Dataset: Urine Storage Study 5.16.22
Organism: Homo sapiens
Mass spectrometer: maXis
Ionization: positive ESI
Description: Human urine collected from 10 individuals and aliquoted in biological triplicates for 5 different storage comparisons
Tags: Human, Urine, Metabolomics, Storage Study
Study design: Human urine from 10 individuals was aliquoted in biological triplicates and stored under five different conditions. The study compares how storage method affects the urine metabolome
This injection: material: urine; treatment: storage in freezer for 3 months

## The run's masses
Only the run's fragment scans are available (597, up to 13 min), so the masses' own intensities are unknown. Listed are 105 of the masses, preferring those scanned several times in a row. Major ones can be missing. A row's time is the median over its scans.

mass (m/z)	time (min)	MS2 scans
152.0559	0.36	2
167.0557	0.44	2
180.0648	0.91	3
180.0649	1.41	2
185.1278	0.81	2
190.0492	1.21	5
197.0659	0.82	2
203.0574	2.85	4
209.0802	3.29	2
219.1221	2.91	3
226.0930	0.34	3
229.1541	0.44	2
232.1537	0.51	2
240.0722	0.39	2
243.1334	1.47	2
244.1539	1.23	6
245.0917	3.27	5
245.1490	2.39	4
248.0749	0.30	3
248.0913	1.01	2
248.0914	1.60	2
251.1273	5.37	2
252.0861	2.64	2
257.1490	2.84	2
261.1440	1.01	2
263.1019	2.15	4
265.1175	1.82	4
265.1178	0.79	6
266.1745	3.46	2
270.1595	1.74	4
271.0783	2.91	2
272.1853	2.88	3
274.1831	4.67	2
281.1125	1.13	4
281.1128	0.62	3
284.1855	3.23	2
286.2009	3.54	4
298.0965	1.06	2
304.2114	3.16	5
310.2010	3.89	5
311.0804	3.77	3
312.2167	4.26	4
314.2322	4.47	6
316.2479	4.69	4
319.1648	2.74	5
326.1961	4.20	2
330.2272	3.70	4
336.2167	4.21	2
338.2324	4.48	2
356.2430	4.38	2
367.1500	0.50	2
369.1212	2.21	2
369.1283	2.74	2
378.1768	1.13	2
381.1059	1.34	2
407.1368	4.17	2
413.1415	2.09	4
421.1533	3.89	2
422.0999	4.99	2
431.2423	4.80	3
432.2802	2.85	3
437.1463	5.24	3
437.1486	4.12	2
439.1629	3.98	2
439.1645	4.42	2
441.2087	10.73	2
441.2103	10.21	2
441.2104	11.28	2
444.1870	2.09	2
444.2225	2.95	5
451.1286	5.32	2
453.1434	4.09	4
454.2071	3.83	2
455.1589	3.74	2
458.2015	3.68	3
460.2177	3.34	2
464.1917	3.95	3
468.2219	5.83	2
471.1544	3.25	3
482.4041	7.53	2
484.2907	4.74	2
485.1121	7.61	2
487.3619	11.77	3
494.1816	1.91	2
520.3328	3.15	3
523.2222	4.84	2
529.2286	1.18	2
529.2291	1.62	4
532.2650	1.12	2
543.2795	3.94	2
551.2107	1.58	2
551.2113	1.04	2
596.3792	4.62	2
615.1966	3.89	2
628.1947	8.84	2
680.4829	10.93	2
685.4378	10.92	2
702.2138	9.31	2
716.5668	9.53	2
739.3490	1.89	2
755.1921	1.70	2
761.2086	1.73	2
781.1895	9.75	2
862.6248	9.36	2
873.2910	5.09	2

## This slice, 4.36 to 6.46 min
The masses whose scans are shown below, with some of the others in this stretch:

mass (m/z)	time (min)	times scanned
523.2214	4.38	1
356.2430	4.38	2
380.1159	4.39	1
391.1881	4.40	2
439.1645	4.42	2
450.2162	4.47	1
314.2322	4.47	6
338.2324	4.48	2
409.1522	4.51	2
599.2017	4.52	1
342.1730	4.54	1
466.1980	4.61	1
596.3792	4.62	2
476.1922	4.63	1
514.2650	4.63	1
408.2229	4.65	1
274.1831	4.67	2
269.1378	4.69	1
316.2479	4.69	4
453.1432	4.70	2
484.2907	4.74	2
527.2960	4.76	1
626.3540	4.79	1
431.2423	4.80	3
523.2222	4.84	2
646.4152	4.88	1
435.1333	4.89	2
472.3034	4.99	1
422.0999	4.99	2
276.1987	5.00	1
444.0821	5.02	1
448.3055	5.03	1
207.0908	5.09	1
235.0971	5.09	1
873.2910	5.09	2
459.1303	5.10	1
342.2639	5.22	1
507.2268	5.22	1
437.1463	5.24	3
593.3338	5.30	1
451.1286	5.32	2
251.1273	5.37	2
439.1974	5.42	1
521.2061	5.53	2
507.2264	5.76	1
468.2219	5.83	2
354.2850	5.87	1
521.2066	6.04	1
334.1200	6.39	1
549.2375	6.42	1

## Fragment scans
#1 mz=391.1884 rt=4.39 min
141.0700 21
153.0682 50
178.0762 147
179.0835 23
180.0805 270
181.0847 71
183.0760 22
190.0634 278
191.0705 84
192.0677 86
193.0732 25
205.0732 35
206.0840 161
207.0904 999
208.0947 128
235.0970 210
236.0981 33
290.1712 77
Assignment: Tentative composition C21H23N6O2+.
Assigned peaks: m/z 235.0970 C14H11N4+; m/z 207.0904 C14H11N2+; m/z 190.0634 C14H8N+; m/z 180.0805 C13H10N+; m/z 178.0762 C14H10+•; m/z 153.0682 C12H9+

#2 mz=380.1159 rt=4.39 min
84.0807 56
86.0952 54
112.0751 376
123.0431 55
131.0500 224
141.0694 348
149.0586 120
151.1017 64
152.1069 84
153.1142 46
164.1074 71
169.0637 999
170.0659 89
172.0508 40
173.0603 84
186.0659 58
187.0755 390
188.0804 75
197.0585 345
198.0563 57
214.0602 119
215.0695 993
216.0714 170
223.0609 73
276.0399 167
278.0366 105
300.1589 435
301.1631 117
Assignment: C18H22NO6S+; most likely C18H21NO6S as [M+H]+. No structure assigned.
Assigned peaks: m/z 300.1589 C18H22NO3+; m/z 278.0366 C17H10O2S+•; m/z 223.0609 C8H15O5S+; m/z 215.0695 C13H11O3+; m/z 214.0602 C13H10O3+•; m/z 198.0563 C9H12NO2S+; m/z 197.0585 C13H9O2+; m/z 169.0637 C12H9O+; m/z 152.1069 C9H14NO+; m/z 149.0586 C9H9O2+; m/z 141.0694 C11H9+; m/z 123.0431 C7H7O2+; m/z 112.0751 C6H10NO+; m/z 86.0952 C5H12N+; m/z 84.0807 C5H10N+

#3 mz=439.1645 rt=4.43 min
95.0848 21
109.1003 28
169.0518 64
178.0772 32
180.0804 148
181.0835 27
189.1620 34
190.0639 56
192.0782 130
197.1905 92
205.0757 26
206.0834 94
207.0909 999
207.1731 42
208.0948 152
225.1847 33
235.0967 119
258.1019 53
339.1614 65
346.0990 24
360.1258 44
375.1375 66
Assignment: [M+H]+ of C22H23ClN6O2; a weak lead is CC(O)CCc1nc(Cl)c(CO)n1Cc1ccc(-c2ccccc2-c2nn[nH]n2)cc1 or something close to it.
Possible structures for C22H23ClN6O2 [M+H]+ (probability): CC(O)CCc1nc(Cl)c(CO)n1Cc1ccc(-c2ccccc2-c2nn[nH]n2)cc1: 41%; CCCC(O)c1nc(Cl)c(CO)n1Cc1ccc(-c2ccccc2-c2nn[nH]n2)cc1: 6%; something else: 53%
Assigned peaks: m/z 235.0967 C14H11N4+; m/z 207.0909 C14H11N2+; m/z 192.0782 C8H15ClNO2+; m/z 190.0639 C14H8N+; m/z 180.0804 C13H10N+; m/z 169.0518 C8H10ClN2+

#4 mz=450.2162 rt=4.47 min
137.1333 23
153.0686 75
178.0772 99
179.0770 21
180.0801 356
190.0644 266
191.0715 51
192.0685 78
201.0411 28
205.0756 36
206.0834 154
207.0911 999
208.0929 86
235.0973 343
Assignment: [M+H]+ of C24H27N5O4; a weak lead is CC(=O)CCC(=O)N(Cc1ccc(-c2ccccc2-c2nn[nH]n2)cc1)C(C(=O)O)C(C)C or something close to it.
Possible structures for C24H27N5O4 [M+H]+ (probability): CC(=O)CCC(=O)N(Cc1ccc(-c2ccccc2-c2nn[nH]n2)cc1)C(C(=O)O)C(C)C: 24%; something else: 76%
Assigned peaks: m/z 235.0973 C14H11N4+; m/z 207.0911 C14H11N2+; m/z 206.0834 C14H10N2+•; m/z 190.0644 C14H8N+; m/z 180.0801 C13H10N+; m/z 153.0686 C12H9+

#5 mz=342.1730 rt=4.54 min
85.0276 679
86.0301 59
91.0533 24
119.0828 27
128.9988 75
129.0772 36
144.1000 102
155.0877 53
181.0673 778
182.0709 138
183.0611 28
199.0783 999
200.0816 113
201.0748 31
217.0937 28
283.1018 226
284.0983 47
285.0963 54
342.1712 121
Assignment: Low-mass fragments fit 85.0276 C4H5O2+. Candidate ion formulas, none certain: C17H28NO4S+ 0.44.

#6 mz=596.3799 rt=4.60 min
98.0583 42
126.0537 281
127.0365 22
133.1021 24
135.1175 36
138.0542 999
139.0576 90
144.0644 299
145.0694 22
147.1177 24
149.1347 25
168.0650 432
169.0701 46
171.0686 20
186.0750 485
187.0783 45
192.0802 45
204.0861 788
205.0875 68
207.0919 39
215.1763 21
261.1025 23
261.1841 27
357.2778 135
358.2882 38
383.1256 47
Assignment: [M+H]+ of C32H53NO9; a weak lead is CC(=O)NC1C(OC2CC3C4CCC(C(C)CCC(=O)O)C4(C)CCC3C3(C)CCC(O)CC23)OC(CO)C(O)C1O or something close to it. Class: Steroids and steroid derivatives.
Possible structures for C32H53NO9 [M+H]+ (probability): CC(=O)NC1C(OC2CC3C4CCC(C(C)CCC(=O)O)C4(C)CCC3C3(C)CCC(O)CC23)OC(CO)C(O)C1O: 11%; CC(=O)NC1C(OC2CCC3(C)C(C2)CC(O)C2C3CCC3(C)C(C(C)CCC(=O)O)CCC23)OC(CO)C(O)C1O: 8%; CC(=O)NC1C(OC2CC3CC(O)CCC3(C)C3CCC4(C)C(C(C)CCC(=O)O)CCC4C23)OC(CO)C(O)C1O: 5%; CC(=O)NC1C(OC2CCC3(C)C(CCC4C3CC(O)C3(C)C(C(C)CCC(=O)O)CCC43)C2)OC(CO)C(O)C1O: 5%; CC(=O)NC1C(OC2CCC3(C)C(C2)C(O)CC2C4CCC(C(C)CCC(=O)O)C4(C)CCC23)OC(CO)C(O)C1O: 4%; something else: 67%
Assigned peaks: m/z 357.2778 C24H37O2+; m/z 204.0861 C8H14NO5+; m/z 192.0802 C14H10N+; m/z 186.0750 C8H12NO4+; m/z 168.0650 C8H10NO3+; m/z 144.0644 C6H10NO3+; m/z 138.0542 C7H8NO2+; m/z 126.0537 C6H8NO2+

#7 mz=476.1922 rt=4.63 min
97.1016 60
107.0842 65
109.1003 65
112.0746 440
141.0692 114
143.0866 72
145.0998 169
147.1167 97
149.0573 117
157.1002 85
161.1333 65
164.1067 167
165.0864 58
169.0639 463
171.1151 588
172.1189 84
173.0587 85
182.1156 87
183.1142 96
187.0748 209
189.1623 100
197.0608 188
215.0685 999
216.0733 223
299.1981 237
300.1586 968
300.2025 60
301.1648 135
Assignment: C24H30NO9+; most likely C24H29NO9 as [M+H]+. No structure assigned. A better scan would help confirm this.
Assigned peaks: m/z 300.1586 C18H22NO3+; m/z 299.1981 C20H27O2+; m/z 215.0685 C13H11O3+; m/z 189.1623 C14H21+; m/z 187.0748 C12H11O2+; m/z 182.1156 C10H16NO2+; m/z 173.0587 C11H9O2+; m/z 171.1151 C13H15+; m/z 169.0639 C12H9O+; m/z 164.1067 C10H14NO+; m/z 157.1002 C12H13+; m/z 147.1167 C11H15+; m/z 145.0998 C11H13+; m/z 141.0692 C11H9+; m/z 112.0746 C6H10NO+; m/z 109.1003 C8H13+; m/z 107.0842 C8H11+

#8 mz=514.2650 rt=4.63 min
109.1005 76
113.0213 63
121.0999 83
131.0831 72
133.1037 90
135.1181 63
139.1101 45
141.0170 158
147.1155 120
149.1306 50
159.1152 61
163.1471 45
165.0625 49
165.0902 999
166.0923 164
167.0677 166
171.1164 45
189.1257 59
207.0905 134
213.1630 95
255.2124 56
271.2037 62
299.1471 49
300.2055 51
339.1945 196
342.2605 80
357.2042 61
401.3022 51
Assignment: Low-mass fragments fit 159.1152 C12H15+, 149.1306 C11H17+, 147.1155 C11H15+, 121.0999 C9H13+, 109.1005 C8H13+.

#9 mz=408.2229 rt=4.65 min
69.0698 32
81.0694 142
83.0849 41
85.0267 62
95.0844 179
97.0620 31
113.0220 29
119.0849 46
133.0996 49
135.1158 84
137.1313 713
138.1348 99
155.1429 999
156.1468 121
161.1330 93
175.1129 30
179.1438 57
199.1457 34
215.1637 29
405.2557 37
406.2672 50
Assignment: C18H34NO9+; most likely C18H30O9 as [M+NH4]+. No structure assigned.
Assigned peaks: m/z 155.1429 C10H19O+; m/z 137.1313 C10H17+; m/z 135.1158 C10H15+; m/z 133.0996 C10H13+; m/z 119.0849 C9H11+; m/z 95.0844 C7H11+; m/z 83.0849 C6H11+; m/z 81.0694 C6H9+

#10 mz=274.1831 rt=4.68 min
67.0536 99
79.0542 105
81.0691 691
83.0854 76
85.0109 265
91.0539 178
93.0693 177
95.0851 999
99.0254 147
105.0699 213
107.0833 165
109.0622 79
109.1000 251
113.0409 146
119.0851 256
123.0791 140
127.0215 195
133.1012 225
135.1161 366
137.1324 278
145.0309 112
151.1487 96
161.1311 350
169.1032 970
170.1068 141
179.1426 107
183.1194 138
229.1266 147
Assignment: Tentative composition C14H28NO2S+.
Assigned peaks: m/z 183.1194 C11H19S+; m/z 179.1426 C12H19O+; m/z 169.1032 C10H17S+; m/z 161.1311 C12H17+; m/z 145.0309 C6H9O2S+; m/z 137.1324 C10H17+; m/z 135.1161 C10H15+; m/z 133.1012 C10H13+; m/z 123.0791 C8H11O+; m/z 119.0851 C9H11+; m/z 113.0409 C6H9S+; m/z 109.1000 C8H13+; m/z 105.0699 C8H9+; m/z 99.0254 C5H7S+; m/z 95.0851 C7H11+; m/z 93.0693 C7H9+; m/z 91.0539 C7H7+; m/z 85.0109 C4H5S+; m/z 83.0854 C6H11+; m/z 81.0691 C6H9+; m/z 79.0542 C6H7+; m/z 67.0536 C5H7+

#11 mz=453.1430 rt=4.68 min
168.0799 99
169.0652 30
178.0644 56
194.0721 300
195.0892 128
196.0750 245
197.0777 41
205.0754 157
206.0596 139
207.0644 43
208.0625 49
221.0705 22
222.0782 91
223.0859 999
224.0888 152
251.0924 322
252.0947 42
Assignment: C22H22ClN6O3+; most likely C22H21ClN6O3 as [M+H]+. No structure assigned. Class: Benzene and substituted derivatives.
Possible structures for C22H21ClN6O3 [M+H]+ (probability): CCCCc1nc(Cl)c(C(=O)O)n1Cc1ccc(-c2ccccc2-c2nn[nH]n2)c(O)c1 (in silico): 9%; CCCCc1nc(Cl)c(C(=O)O)n1Cc1ccc(-c2ccc(O)cc2-c2nn[nH]n2)cc1: 8%; CCCCc1nc(Cl)c(C(=O)O)n1Cc1ccc(-c2cc(O)ccc2-c2nn[nH]n2)cc1 (in silico): 4%; something else: 79%
Assigned peaks: m/z 222.0782 C11H13ClN3+; m/z 208.0625 C10H11ClN3+; m/z 206.0596 C14H8NO+; m/z 205.0754 C14H9N2+; m/z 196.0750 C13H10NO+; m/z 194.0721 C11H13ClN+; m/z 178.0644 C13H8N+; m/z 168.0799 C12H10N+

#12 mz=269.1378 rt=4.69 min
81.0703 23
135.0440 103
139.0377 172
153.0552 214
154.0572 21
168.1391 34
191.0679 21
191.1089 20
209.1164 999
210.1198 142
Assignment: Tentatively CCCCCc1oc(CCC(=O)O)c(C(=O)O)c1C (C14H20O5, [M+H]+).
Possible structures for C14H20O5 [M+H]+ (probability): CCCCCc1oc(CCC(=O)O)c(C(=O)O)c1C: 52%; something else: 48%
Assigned peaks: m/z 209.1164 C12H17O3+; m/z 139.0377 C7H7O3+; m/z 135.0440 C8H7O2+

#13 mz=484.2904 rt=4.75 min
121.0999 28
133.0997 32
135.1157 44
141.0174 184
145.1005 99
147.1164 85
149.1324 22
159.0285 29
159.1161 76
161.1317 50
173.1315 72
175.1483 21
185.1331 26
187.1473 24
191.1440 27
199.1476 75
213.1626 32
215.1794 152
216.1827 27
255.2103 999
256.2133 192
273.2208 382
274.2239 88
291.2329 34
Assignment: [M+NH4]+ of C25H38O8; probably Androsterone glucuronide, CC12CCC3C(CCC4CC(OC5OC(C(=O)O)C(O)C(O)C5O)CCC43C)C1CCC2=O or a near isomer. Class: Steroids and steroid derivatives.
Assigned peaks: m/z 273.2208 C19H29O+; m/z 255.2103 C19H27+; m/z 199.1476 C15H19+; m/z 173.1315 C13H17+; m/z 161.1317 C12H17+; m/z 159.1161 C12H15+; m/z 147.1164 C11H15+; m/z 145.1005 C11H13+; m/z 141.0174 C6H5O4+; m/z 135.1157 C10H15+

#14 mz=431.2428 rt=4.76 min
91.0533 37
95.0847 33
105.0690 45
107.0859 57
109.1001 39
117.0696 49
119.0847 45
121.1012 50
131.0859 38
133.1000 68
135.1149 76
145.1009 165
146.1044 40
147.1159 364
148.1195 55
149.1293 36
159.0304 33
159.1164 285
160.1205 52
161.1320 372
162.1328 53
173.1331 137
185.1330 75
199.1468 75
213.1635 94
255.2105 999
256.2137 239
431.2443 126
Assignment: Comes out with scan 13, and the two masses fit one molecule, C25H38O8, as [M+NH4]+ there and [M+H-2H2O]+ here. [M+H-2H2O]+ of C25H38O8; probably Androsterone glucuronide, CC12CCC3C(CCC4CC(OC5OC(C(=O)O)C(O)C(O)C5O)CCC43C)C1CCC2=O or a near isomer. Class: Steroids and steroid derivatives.
Assigned peaks: m/z 431.2443 C25H35O6+ (precursor); m/z 255.2105 C19H27+; m/z 213.1635 C16H21+; m/z 199.1468 C15H19+; m/z 161.1320 C12H17+; m/z 159.1164 C12H15+; m/z 147.1159 C11H15+; m/z 145.1009 C11H13+; m/z 133.1000 C10H13+; m/z 121.1012 C9H13+; m/z 119.0847 C9H11+; m/z 117.0696 C9H9+; m/z 105.0690 C8H9+

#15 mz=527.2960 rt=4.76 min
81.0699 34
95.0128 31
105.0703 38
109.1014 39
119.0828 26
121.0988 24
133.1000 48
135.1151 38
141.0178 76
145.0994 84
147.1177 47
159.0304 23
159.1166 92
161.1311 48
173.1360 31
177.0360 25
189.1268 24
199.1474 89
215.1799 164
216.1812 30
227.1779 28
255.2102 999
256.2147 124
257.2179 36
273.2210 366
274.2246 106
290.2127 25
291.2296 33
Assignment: Low-mass fragments fit 159.1166 C12H15+, 145.0994 C11H13+, 141.0178 C6H5O4+.

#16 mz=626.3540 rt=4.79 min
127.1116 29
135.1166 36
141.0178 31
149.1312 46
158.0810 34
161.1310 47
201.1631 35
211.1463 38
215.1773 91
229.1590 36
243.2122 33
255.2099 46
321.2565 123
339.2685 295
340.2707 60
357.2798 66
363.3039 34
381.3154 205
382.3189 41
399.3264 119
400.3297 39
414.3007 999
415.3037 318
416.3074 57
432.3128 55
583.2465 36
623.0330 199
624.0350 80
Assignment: Tentative composition C32H52NO11+. A better scan would help confirm this.

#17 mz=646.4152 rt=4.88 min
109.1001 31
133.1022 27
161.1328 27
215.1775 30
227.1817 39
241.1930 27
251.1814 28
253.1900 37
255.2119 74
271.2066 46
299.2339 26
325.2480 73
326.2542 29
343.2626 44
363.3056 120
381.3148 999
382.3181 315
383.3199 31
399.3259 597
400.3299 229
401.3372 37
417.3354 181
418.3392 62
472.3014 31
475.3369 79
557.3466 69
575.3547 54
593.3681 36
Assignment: Tentative composition C33H60NO11+.

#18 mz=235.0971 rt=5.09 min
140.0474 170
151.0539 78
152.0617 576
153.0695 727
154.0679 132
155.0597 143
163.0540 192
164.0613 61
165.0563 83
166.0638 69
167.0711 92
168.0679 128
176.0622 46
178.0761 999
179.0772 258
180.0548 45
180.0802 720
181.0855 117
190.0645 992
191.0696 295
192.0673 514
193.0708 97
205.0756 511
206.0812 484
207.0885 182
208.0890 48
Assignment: C14H11N4+; most likely C14H10N4 as [M+H]+. No structure assigned.

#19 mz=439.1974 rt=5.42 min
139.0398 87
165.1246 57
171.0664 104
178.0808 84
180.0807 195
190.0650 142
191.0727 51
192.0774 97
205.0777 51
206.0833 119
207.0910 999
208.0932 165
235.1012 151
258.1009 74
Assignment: C24H23N8O+; most likely C24H22N8O as [M+H]+. No structure assigned.
Possible structures for C24H22N8O [M+H]+ (probability): CCCCc1nc2nccnc2c(=O)n1Cc1ccc(-c2ccccc2-c2nn[nH]n2)cc1: 39%; something else: 61%
Assigned peaks: m/z 258.1009 C17H12N3+; m/z 207.0910 C14H11N2+; m/z 206.0833 C14H10N2+•; m/z 190.0650 C14H8N+; m/z 180.0807 C13H10N+

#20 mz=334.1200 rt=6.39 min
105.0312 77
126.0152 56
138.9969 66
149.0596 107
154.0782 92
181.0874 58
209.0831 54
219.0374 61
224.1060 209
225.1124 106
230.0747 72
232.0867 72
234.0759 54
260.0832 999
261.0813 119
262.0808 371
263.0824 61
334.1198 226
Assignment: C18H21ClNO3+; most likely C18H20ClNO3 as [M+H]+. No structure assigned.
Assigned peaks: m/z 334.1198 C18H21ClNO3+ (precursor); m/z 260.0832 C15H15ClNO+; m/z 232.0867 C14H15ClN+; m/z 225.1124 C15H15NO+•; m/z 224.1060 C15H14NO+; m/z 149.0596 C9H9O2+

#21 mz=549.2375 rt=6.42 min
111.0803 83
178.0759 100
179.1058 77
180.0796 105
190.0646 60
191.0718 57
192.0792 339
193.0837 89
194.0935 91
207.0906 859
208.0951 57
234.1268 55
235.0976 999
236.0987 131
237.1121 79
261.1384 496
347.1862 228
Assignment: Low-mass fragments fit 111.0803 C7H11O+. Candidate ion formulas, none certain: C34H33N2O5+ 0.11.

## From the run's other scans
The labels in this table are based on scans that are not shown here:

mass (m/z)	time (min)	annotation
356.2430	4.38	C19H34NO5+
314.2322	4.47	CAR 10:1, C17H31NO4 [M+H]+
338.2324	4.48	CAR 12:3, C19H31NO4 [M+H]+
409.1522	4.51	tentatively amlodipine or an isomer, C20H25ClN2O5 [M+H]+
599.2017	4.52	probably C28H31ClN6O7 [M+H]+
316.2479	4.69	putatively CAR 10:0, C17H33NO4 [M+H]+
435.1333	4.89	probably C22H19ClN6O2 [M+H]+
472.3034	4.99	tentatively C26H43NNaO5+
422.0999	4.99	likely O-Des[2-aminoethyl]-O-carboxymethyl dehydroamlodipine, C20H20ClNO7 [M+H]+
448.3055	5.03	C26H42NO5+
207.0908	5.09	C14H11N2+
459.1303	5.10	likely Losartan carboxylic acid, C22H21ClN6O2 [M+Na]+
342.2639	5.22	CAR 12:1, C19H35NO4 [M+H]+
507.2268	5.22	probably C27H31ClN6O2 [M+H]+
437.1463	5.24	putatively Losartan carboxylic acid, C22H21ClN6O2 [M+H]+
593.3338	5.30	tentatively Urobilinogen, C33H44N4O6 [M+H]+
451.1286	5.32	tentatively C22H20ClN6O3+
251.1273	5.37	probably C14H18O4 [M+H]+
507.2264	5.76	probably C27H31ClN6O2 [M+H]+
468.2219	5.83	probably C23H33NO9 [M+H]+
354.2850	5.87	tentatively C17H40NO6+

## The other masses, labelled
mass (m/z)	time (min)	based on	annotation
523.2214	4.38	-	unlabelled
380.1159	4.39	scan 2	probably C18H21NO6S [M+H]+
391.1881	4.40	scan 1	tentatively C21H23N6O2+
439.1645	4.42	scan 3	tentatively CC(O)CCc1nc(Cl)c(CO)n1Cc1ccc(-c2ccccc2-c2nn[nH]n2)cc1 or an isomer, C22H23ClN6O2 [M+H]+
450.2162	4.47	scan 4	tentatively CC(=O)CCC(=O)N(Cc1ccc(-c2ccccc2-c2nn[nH]n2)cc1)C(C(=O)O)C(C)C or an isomer, C24H27N5O4 [M+H]+
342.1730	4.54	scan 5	unlabelled
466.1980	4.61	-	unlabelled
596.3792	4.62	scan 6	tentatively CC(=O)NC1C(OC2CC3C4CCC(C(C)CCC(=O)O)C4(C)CCC3C3(C)CCC(O)CC23)OC(CO)C(O)C1O or an isomer, C32H53NO9 [M+H]+
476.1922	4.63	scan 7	probably C24H29NO9 [M+H]+
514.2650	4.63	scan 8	unlabelled
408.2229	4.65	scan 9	probably C18H30O9 [M+NH4]+
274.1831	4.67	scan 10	tentatively C14H28NO2S+
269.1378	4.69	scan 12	tentatively CCCCCc1oc(CCC(=O)O)c(C(=O)O)c1C, C14H20O5 [M+H]+
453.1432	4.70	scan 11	probably C22H21ClN6O3 [M+H]+
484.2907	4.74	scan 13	likely Androsterone glucuronide or an isomer, C25H38O8 [M+NH4]+
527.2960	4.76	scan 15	unlabelled
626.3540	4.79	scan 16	tentatively C32H52NO11+
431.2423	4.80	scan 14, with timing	probably [M+H-2H2O]+ of the molecule that gives 484.2907 (likely Androsterone glucuronide or an isomer)
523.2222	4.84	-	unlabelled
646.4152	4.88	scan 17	tentatively C33H60NO11+
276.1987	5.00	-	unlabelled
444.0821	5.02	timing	probably [M+Na]+ of the molecule that gives 422.0999 (C20H20ClNO7)
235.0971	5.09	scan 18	probably C14H10N4 [M+H]+
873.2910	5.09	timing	probably [2M+H]+ of the molecule that gives 459.1303 (likely Losartan carboxylic acid)
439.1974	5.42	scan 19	probably C24H22N8O [M+H]+
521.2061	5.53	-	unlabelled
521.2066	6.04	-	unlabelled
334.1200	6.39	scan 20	probably C18H20ClNO3 [M+H]+
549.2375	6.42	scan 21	unlabelled

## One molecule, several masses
- At 4.74 min, 2 masses probably come from one molecule, likely Androsterone glucuronide or an isomer (C25H38O8): 484.2907 [M+NH4]+ and 431.2423 [M+H-2H2O]+.
- At 4.99 min, 2 masses probably come from one molecule, likely O-Des[2-aminoethyl]-O-carboxymethyl dehydroamlodipine (C20H20ClNO7): 422.0999 [M+H]+ and 444.0821 [M+Na]+.
- At 5.10 min, 2 masses probably come from one molecule, likely Losartan carboxylic acid (C22H21ClN6O2): 459.1303 [M+Na]+ and 873.2910 [2M+H]+.